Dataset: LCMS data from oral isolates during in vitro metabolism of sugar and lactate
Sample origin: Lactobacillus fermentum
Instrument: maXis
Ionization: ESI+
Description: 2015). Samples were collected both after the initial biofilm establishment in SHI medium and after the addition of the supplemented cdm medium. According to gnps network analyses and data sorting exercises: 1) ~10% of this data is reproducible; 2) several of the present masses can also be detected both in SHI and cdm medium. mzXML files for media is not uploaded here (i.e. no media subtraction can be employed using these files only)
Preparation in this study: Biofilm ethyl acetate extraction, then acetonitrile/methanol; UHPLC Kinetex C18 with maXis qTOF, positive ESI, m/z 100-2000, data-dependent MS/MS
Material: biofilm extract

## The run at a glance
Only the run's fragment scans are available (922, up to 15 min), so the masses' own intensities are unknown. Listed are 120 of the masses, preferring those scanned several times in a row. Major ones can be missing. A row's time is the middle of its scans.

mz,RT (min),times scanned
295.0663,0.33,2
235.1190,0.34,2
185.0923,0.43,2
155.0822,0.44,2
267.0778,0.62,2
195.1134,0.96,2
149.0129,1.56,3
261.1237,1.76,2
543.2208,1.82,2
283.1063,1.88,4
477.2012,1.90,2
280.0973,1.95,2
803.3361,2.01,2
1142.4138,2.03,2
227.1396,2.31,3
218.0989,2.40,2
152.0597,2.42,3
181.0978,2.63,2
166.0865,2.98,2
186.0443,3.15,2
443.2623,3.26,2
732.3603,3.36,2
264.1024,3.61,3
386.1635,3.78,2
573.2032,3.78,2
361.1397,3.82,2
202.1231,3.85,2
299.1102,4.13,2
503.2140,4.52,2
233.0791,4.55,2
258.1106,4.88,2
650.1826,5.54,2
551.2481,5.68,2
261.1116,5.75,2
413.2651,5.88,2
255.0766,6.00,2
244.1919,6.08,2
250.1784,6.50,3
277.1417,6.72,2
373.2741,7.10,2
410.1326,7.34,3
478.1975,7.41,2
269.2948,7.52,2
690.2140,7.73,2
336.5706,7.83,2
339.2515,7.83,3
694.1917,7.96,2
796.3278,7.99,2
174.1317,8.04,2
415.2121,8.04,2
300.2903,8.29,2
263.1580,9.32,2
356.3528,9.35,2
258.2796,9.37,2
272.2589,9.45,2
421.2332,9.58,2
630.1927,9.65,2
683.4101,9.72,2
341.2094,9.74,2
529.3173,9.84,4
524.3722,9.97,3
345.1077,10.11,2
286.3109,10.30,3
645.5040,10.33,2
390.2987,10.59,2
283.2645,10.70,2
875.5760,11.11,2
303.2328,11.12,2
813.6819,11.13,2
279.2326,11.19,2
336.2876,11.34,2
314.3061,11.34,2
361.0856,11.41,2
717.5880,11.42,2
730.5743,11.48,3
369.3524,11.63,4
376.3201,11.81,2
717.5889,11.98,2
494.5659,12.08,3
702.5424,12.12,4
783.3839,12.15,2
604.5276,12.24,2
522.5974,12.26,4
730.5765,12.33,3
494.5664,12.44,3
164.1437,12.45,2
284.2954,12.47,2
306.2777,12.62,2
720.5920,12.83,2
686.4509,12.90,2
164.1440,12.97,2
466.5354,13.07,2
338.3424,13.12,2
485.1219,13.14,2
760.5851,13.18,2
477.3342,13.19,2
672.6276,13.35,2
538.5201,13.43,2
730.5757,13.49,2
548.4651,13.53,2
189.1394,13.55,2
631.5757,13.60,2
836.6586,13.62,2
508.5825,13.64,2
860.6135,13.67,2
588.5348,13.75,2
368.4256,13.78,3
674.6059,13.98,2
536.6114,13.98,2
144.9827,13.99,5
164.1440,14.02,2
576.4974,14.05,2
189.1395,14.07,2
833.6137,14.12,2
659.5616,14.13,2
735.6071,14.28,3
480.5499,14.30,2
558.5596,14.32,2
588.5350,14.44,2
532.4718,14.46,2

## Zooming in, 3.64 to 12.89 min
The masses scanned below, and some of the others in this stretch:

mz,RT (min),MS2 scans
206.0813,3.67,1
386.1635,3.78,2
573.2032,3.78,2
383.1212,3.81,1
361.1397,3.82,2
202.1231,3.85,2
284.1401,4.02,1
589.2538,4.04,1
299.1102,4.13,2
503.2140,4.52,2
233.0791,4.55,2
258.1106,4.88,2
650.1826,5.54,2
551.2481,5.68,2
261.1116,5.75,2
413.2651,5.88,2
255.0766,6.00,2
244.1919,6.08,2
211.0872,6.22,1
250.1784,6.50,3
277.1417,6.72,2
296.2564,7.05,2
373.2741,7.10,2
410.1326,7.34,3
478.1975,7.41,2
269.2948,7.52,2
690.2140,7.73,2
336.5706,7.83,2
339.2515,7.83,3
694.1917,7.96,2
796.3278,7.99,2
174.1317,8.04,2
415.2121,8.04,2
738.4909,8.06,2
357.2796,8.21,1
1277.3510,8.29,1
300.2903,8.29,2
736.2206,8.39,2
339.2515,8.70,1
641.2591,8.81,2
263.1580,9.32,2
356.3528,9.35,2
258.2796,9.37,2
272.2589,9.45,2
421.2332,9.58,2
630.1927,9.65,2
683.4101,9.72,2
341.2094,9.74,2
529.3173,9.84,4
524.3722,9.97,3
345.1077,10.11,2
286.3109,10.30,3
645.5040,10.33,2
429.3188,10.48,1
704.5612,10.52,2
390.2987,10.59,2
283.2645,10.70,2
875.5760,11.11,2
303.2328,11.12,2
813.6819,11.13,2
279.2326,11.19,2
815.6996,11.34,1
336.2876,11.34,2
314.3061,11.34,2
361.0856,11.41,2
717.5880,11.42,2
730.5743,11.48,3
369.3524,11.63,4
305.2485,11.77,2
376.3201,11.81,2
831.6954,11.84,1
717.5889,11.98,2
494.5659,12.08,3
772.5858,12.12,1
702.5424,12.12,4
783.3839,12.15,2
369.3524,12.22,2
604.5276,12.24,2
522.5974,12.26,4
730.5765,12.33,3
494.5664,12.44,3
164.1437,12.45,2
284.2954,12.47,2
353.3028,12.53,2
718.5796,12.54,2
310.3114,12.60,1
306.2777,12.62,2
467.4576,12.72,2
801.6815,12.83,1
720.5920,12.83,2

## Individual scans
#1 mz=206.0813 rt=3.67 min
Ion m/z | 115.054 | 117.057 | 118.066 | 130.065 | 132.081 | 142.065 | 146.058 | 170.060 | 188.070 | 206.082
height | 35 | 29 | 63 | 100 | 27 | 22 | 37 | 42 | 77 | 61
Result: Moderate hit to Indolelactic acid, O=C(O)C(O)Cc1c[nH]c2ccccc12; C11H11NO3 as [M+H]+. The formula is firmer than the structure. Class: Organoheterocyclic compounds > Indoles and derivatives.
Fragment ions: 206.082 = C11H12NO3+ (precursor); 188.070 = C11H10NO2+ loss of H2O; 170.060 = C11H8NO+ loss of 2 H2O; 146.058 = C9H8NO+ loss of C2H4O2; 132.081 = C9H10N+ loss of C2H2O3; 130.065 = C9H8N+ loss of C2H4O3; 118.066 = C8H8N+ loss of C3H4O3; 115.054 = C9H7+ loss of C2H5NO3

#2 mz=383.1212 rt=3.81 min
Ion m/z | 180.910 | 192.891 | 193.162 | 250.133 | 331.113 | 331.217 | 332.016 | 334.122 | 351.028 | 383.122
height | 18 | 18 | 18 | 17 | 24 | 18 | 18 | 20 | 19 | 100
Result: Tentative composition C18H20N2NaO6+. This ion alone may not settle the call. Much of the strong signal is not assigned to this ion.

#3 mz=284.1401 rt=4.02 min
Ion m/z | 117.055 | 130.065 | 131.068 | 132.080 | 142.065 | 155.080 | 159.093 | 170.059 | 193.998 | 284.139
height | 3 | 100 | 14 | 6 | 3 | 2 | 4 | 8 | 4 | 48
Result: [M+H]+ of C16H17N3O2. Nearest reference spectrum cyclo(L-Trp-L-Pro), O=C1NC(Cc2c[nH]c3ccccc23)C(=O)N2CCCC12; the fit is partial, so an isomer is as likely. Belongs to Organic acids and derivatives / Carboxylic acids and derivatives.
Fragment ions: 284.139 = C16H18N3O2+ (precursor); 170.059 = C11H8NO+; 159.093 = C10H11N2+; 155.080 = C7H11N2O2+; 132.080 = C9H10N+; 130.065 = C9H8N+

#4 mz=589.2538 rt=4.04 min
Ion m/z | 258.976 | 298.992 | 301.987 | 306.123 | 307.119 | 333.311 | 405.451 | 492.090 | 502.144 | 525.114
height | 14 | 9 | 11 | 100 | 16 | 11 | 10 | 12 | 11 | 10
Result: Elutes with scan 3, and the two masses fit one molecule, C16H17N3O2, as [M+H]+ there and [2M+Na]+ here. cyclo(L-Trp-L-Pro), O=C1NC(Cc2c[nH]c3ccccc23)C(=O)N2CCCC12 or a close isomer (C16H17N3O2, [2M+Na]+). Class: Carboxylic acids and derivatives. This ion alone may not settle the call.
Fragment ions: 502.144 = C27H21N5NaO4+ loss of C5H13N

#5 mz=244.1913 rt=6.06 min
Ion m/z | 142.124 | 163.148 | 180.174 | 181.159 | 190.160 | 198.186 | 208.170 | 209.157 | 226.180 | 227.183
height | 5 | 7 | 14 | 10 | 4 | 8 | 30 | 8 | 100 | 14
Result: C13H26NO3+; most likely C13H25NO3 as [M+H]+. No structure assigned.
Fragment ions: 226.180 = C13H24NO2+ loss of H2O; 208.170 = C13H22NO+ loss of 2 H2O; 198.186 = C12H24NO+ loss of CH2O2; 190.160 = C13H20N+ loss of 3 H2O; 181.159 = C12H21O+ loss of CH5NO2; 180.174 = C12H22N+ loss of CH2O2 + H2O; 163.148 = C12H19+; 142.124 = C8H16NO+

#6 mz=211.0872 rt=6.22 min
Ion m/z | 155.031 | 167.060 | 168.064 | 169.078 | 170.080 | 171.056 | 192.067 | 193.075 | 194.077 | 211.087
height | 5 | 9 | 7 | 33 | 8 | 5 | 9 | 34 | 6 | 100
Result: C13H11N2O+; most likely C13H10N2O as [M+H]+. No structure assigned.
Fragment ions: 211.087 = C13H11N2O+ (precursor); 193.075 = C13H9N2+ loss of H2O; 171.056 = C10H7N2O+ loss of C3H4; 169.078 = C11H9N2+ loss of C2H2O; 167.060 = C11H7N2+ loss of C2H4O
Structure candidates for C13H10N2O [M+H]+, most likely first: 1-acetyl beta carboline, CC(=O)c1nccc2c1[nH]c1ccccc12 0.31; other 0.69

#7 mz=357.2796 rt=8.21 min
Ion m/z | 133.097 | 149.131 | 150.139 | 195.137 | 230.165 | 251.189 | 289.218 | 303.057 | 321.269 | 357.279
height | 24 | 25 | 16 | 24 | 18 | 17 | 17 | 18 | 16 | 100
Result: Tentative composition C24H37O2+. Much of the strong signal is not assigned to this ion.

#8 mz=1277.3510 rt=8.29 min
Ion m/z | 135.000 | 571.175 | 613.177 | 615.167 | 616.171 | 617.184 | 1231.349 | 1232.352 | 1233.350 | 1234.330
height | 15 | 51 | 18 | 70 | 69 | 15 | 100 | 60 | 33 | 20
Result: Mass differences fit HNCO to 1234.330, CO2 to 1233.350.

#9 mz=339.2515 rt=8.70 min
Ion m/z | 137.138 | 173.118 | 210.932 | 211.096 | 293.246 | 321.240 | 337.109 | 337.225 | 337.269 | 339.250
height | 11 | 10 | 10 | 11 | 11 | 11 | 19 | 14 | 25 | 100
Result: Mass differences fit H2O to 321.240, CH2O2 to 293.246.

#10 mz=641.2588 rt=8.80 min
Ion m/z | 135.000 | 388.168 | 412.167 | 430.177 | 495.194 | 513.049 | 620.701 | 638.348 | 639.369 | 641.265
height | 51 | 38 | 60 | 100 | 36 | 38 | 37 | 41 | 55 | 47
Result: Mass differences fit C6H10O4 to 495.194.

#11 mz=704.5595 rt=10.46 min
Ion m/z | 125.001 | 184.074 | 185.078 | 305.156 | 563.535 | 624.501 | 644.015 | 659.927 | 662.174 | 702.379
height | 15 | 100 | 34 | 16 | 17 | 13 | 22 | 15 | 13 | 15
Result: Tentative composition C39H79NO7P+.

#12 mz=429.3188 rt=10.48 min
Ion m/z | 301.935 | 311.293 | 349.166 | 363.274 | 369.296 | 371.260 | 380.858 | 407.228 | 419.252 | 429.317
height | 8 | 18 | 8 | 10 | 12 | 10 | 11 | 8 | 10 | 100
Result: Mass differences fit C2H4O2 to 369.296.

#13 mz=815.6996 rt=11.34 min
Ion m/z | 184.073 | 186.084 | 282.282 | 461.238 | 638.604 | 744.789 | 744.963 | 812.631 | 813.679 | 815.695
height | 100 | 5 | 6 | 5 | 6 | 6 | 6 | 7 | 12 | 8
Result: [M+H]+ of SM 42:1;O2, C47H95N2O6P (rule-based lipid annotation).
Fragment ions: 815.695 = C47H96N2O6P+ (precursor); 282.282 = C18H36NO+; 184.073 = C5H15NO4P+

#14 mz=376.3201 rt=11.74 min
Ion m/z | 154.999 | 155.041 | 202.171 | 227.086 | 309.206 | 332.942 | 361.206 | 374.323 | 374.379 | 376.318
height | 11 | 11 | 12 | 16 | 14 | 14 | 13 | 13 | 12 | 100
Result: Tentative composition C24H42NO2+. This scan alone may not settle the call.

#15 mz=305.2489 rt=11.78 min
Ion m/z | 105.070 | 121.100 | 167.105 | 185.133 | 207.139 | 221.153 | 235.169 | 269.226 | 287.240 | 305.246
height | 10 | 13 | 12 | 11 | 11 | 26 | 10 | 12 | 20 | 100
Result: A weak lead: FA 20:4, C20H32O2, [M+H]+.
Fragment ions: 305.246 = C20H33O2+ (precursor); 269.226 = C20H29+ loss of 2 H2O; 235.169 = C15H23O2+ loss of C5H10; 221.153 = C14H21O2+ loss of C6H12; 207.139 = C13H19O2+ loss of C7H14; 167.105 = C10H15O2+; 121.100 = C9H13+; 105.070 = C8H9+

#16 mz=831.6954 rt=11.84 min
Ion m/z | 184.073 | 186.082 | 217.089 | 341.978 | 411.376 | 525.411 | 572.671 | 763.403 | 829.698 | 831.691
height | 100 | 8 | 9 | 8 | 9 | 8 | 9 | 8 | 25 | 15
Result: Tentative composition C47H96N2O7P+.

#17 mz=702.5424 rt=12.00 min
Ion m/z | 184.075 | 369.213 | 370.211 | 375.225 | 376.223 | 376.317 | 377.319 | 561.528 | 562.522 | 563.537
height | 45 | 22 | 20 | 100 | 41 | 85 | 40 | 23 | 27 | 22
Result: Tentative composition C39H77NO7P+. This scan alone may not settle the call.
Fragment ions: 563.537 = C37H71O3+; 562.522 = C36H68NO3+; 561.528 = C37H69O3+

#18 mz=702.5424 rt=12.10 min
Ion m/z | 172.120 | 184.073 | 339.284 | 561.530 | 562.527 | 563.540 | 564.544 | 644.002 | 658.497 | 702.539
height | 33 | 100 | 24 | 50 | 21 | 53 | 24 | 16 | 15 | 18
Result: Tentative composition C39H77NO7P+. This scan alone may not settle the call.
Fragment ions: 702.539 = C39H77NO7P+ (precursor); 563.540 = C37H71O3+; 562.527 = C33H73NO3P+

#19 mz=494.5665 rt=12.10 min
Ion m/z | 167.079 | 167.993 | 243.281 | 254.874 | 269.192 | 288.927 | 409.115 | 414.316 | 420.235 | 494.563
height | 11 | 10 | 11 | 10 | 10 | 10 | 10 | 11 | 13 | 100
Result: Tentative composition C34H72N+. This scan alone may not settle the call.

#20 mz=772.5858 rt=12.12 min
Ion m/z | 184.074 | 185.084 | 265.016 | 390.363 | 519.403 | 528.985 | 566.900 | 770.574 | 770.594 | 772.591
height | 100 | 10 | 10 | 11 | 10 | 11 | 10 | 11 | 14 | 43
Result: Tentative composition C43H83NO8P+. Class: Glycerophospholipids.
Fragment ions: 772.591 = C43H83NO8P+ (precursor); 519.403 = C32H55O5+

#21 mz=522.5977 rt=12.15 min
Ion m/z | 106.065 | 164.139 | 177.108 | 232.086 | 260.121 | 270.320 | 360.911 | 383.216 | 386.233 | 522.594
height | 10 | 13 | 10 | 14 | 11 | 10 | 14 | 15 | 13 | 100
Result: Tentative composition C36H76N+. This scan alone may not settle the call. Much of the strong signal is not assigned to this ion.

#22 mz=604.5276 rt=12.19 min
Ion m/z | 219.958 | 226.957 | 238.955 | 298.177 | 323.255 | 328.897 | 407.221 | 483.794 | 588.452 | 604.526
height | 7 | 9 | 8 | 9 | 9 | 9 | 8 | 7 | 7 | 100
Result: Composition C36H71NNaO4+; not identified further. This ion alone may not settle the call.

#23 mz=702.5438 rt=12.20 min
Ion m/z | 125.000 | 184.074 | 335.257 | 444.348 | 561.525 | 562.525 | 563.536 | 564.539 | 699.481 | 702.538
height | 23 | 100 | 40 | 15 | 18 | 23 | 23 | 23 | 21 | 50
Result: Tentative composition C39H77NO7P+.

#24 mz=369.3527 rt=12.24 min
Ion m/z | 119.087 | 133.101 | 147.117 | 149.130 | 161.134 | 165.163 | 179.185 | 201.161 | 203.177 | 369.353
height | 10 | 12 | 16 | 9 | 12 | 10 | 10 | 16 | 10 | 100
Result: Tentative composition C27H45+.

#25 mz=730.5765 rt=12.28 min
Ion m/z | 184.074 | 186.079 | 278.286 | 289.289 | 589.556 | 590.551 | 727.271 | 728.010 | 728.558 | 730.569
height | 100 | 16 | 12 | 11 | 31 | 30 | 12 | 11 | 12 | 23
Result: Tentative composition C41H81NO7P+. Class: Glycerophospholipids.
Fragment ions: 730.569 = C41H81NO7P+ (precursor); 590.551 = C38H72NO3+; 589.556 = C39H73O3+; 289.289 = C21H37+; 278.286 = C19H36N+

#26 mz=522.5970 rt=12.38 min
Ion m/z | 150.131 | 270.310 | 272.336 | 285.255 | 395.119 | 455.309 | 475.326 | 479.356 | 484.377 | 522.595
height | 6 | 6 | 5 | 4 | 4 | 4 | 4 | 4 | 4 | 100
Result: Tentative composition C36H76N+. This scan alone may not settle the call.

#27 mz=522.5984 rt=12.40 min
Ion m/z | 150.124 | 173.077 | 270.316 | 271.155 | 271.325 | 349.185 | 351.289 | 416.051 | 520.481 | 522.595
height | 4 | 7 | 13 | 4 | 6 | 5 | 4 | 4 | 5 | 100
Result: Tentative composition C36H76N+.

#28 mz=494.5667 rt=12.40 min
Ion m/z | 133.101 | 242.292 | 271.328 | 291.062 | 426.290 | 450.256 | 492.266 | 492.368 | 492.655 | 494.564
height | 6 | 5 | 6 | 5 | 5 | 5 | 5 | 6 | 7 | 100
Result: Tentative composition C34H72N+. This scan alone may not settle the call.

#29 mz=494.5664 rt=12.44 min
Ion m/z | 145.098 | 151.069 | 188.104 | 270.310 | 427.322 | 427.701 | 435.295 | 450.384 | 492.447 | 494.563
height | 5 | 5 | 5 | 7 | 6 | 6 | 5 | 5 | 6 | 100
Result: Tentative composition C34H72N+. This scan alone may not settle the call.

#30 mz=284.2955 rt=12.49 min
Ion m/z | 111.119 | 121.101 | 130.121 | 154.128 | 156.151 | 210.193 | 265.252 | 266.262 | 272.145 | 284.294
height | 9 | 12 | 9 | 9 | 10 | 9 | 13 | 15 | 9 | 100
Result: Tentative composition C18H38NO+.

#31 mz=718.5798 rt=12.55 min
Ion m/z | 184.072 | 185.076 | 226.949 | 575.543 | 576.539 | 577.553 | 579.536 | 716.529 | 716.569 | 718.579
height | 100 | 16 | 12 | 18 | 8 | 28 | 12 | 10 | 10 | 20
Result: Tentative composition C40H81NO7P+. Class: Glycerophospholipids.
Fragment ions: 718.579 = C40H81NO7P+ (precursor); 579.536 = C37H71O4+; 577.553 = C38H73O3+; 575.543 = C38H71O3+; 184.072 = C5H15NO4P+

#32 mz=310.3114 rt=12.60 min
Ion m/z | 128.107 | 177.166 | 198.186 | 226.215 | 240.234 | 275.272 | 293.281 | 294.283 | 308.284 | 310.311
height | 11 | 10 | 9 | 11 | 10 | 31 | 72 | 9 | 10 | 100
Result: Composition C20H40NO+; not identified further.
Fragment ions: 310.311 = C20H40NO+ (precursor); 293.281 = C20H37O+ loss of NH3; 275.272 = C20H35+ loss of H2O + NH3; 240.234 = C15H30NO+ loss of C5H10; 226.215 = C14H28NO+ loss of C6H12; 198.186 = C12H24NO+; 128.107 = C7H14NO+
Structure candidates for C20H39NO [M+H]+, most likely first: N-pentylpentadec-9-enamide, CCCCCC=CCCCCCCCC(=O)NCCCCC 0.10; other 0.90

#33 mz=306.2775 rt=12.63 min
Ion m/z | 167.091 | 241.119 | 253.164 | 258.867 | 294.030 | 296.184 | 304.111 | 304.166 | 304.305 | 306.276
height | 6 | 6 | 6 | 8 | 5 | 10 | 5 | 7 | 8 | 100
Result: Tentative composition C18H37NNaO+. This ion alone may not settle the call.

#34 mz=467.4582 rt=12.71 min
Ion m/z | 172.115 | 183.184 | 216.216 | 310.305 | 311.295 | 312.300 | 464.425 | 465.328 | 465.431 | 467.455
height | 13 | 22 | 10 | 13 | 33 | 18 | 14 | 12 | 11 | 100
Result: Ranked ion formulas (unconfirmed): C29H59N2O2+, score 0.12.

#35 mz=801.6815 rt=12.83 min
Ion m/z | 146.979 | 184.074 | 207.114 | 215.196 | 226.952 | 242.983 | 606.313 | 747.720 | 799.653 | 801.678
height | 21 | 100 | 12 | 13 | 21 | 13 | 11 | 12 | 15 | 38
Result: Tentative composition C46H94N2O6P+. This scan alone may not settle the call.

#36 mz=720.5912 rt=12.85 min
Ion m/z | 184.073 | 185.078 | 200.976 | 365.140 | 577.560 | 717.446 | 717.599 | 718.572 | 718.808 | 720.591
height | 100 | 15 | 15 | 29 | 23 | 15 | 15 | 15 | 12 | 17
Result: Level 3: PC O-32:0 | C40H82NO7P | [M+H]+. Sum composition; the individual chains are not resolved.
Fragment ions: 720.591 = C40H83NO7P+ (precursor); 577.560 = C38H73O3+

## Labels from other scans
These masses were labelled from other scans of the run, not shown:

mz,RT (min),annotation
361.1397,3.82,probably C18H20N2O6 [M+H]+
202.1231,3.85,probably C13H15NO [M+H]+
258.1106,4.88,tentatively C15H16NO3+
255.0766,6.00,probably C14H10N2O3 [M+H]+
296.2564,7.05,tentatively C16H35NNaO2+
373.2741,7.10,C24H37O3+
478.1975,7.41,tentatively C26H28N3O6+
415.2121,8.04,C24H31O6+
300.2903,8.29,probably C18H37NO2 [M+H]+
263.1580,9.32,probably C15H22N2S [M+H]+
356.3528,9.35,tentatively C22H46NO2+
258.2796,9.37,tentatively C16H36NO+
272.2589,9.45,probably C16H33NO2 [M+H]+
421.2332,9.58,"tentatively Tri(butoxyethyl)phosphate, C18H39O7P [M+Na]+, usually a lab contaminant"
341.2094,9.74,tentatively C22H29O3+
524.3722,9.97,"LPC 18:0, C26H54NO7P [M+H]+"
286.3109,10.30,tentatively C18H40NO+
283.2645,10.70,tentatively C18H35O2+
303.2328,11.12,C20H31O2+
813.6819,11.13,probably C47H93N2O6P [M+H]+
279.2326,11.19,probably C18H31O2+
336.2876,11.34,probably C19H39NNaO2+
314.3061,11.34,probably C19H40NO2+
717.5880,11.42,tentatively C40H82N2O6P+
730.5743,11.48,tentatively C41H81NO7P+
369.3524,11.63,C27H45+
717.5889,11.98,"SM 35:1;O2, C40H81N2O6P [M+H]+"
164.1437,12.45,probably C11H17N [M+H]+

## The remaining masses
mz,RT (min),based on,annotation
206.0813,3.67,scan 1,"tentatively Indolelactic acid or an isomer, C11H11NO3 [M+H]+"
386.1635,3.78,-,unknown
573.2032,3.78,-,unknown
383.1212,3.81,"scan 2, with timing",probably [M+Na]+ of the molecule that gives 361.1397 (C18H20N2O6)
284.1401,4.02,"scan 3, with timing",probably [M+H]+ of the molecule that gives 589.2538 (likely cyclo(L-Trp-L-Pro) or an isomer)
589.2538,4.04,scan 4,"likely cyclo(L-Trp-L-Pro) or an isomer, C16H17N3O2 [2M+Na]+"
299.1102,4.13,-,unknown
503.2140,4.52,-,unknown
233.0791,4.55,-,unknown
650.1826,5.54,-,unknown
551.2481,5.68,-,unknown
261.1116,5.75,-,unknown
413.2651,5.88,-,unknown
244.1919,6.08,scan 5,probably C13H25NO3 [M+H]+
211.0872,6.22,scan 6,probably C13H10N2O [M+H]+
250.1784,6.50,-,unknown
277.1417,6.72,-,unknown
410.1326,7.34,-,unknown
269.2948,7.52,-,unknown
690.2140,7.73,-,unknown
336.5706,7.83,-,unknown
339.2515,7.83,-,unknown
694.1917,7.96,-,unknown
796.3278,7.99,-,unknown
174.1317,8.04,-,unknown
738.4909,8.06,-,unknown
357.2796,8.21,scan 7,tentatively C24H37O2+ (the spectrum may be mixed)
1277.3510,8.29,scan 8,unknown
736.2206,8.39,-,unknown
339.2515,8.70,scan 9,unknown
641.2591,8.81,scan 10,unknown
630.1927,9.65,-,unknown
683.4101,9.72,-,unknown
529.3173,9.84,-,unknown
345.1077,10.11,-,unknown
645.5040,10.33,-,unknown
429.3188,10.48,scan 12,unknown
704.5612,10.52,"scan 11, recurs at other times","tentatively C39H79NO7P+ (perhaps background, or a peak's tail)"
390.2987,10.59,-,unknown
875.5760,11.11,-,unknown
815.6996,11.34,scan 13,"SM 42:1;O2, C47H95N2O6P [M+H]+"
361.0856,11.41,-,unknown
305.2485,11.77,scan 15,"tentatively FA 20:4, C20H32O2 [M+H]+"
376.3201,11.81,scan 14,tentatively C24H42NO2+
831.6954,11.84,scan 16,tentatively C47H96N2O7P+
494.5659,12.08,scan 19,tentatively C34H72N+
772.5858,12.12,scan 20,tentatively C43H83NO8P+
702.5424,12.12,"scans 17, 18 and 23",tentatively C39H77NO7P+
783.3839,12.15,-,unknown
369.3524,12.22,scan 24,tentatively C27H45+
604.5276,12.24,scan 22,probably C36H71NNaO4+
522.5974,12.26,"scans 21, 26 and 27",tentatively C36H76N+ (the spectrum may be mixed)
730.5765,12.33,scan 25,tentatively C41H81NO7P+
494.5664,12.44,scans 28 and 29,tentatively C34H72N+
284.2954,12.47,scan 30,tentatively C18H38NO+
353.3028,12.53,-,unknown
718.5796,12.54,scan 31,tentatively C40H81NO7P+
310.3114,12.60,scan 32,C20H40NO+
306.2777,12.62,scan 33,tentatively C18H37NNaO+
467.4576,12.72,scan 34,unknown
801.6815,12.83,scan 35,tentatively C46H94N2O6P+
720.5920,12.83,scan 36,"PC O-32:0, C40H82NO7P [M+H]+"

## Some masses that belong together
- At 3.82 min, 2 masses probably come from one molecule, C18H20N2O6: 361.1397 [M+H]+ and 383.1212 [M+Na]+.
- At 4.04 min, 2 masses probably come from one molecule, likely cyclo(L-Trp-L-Pro) or an isomer (C16H17N3O2): 589.2538 [2M+Na]+ and 284.1401 [M+H]+.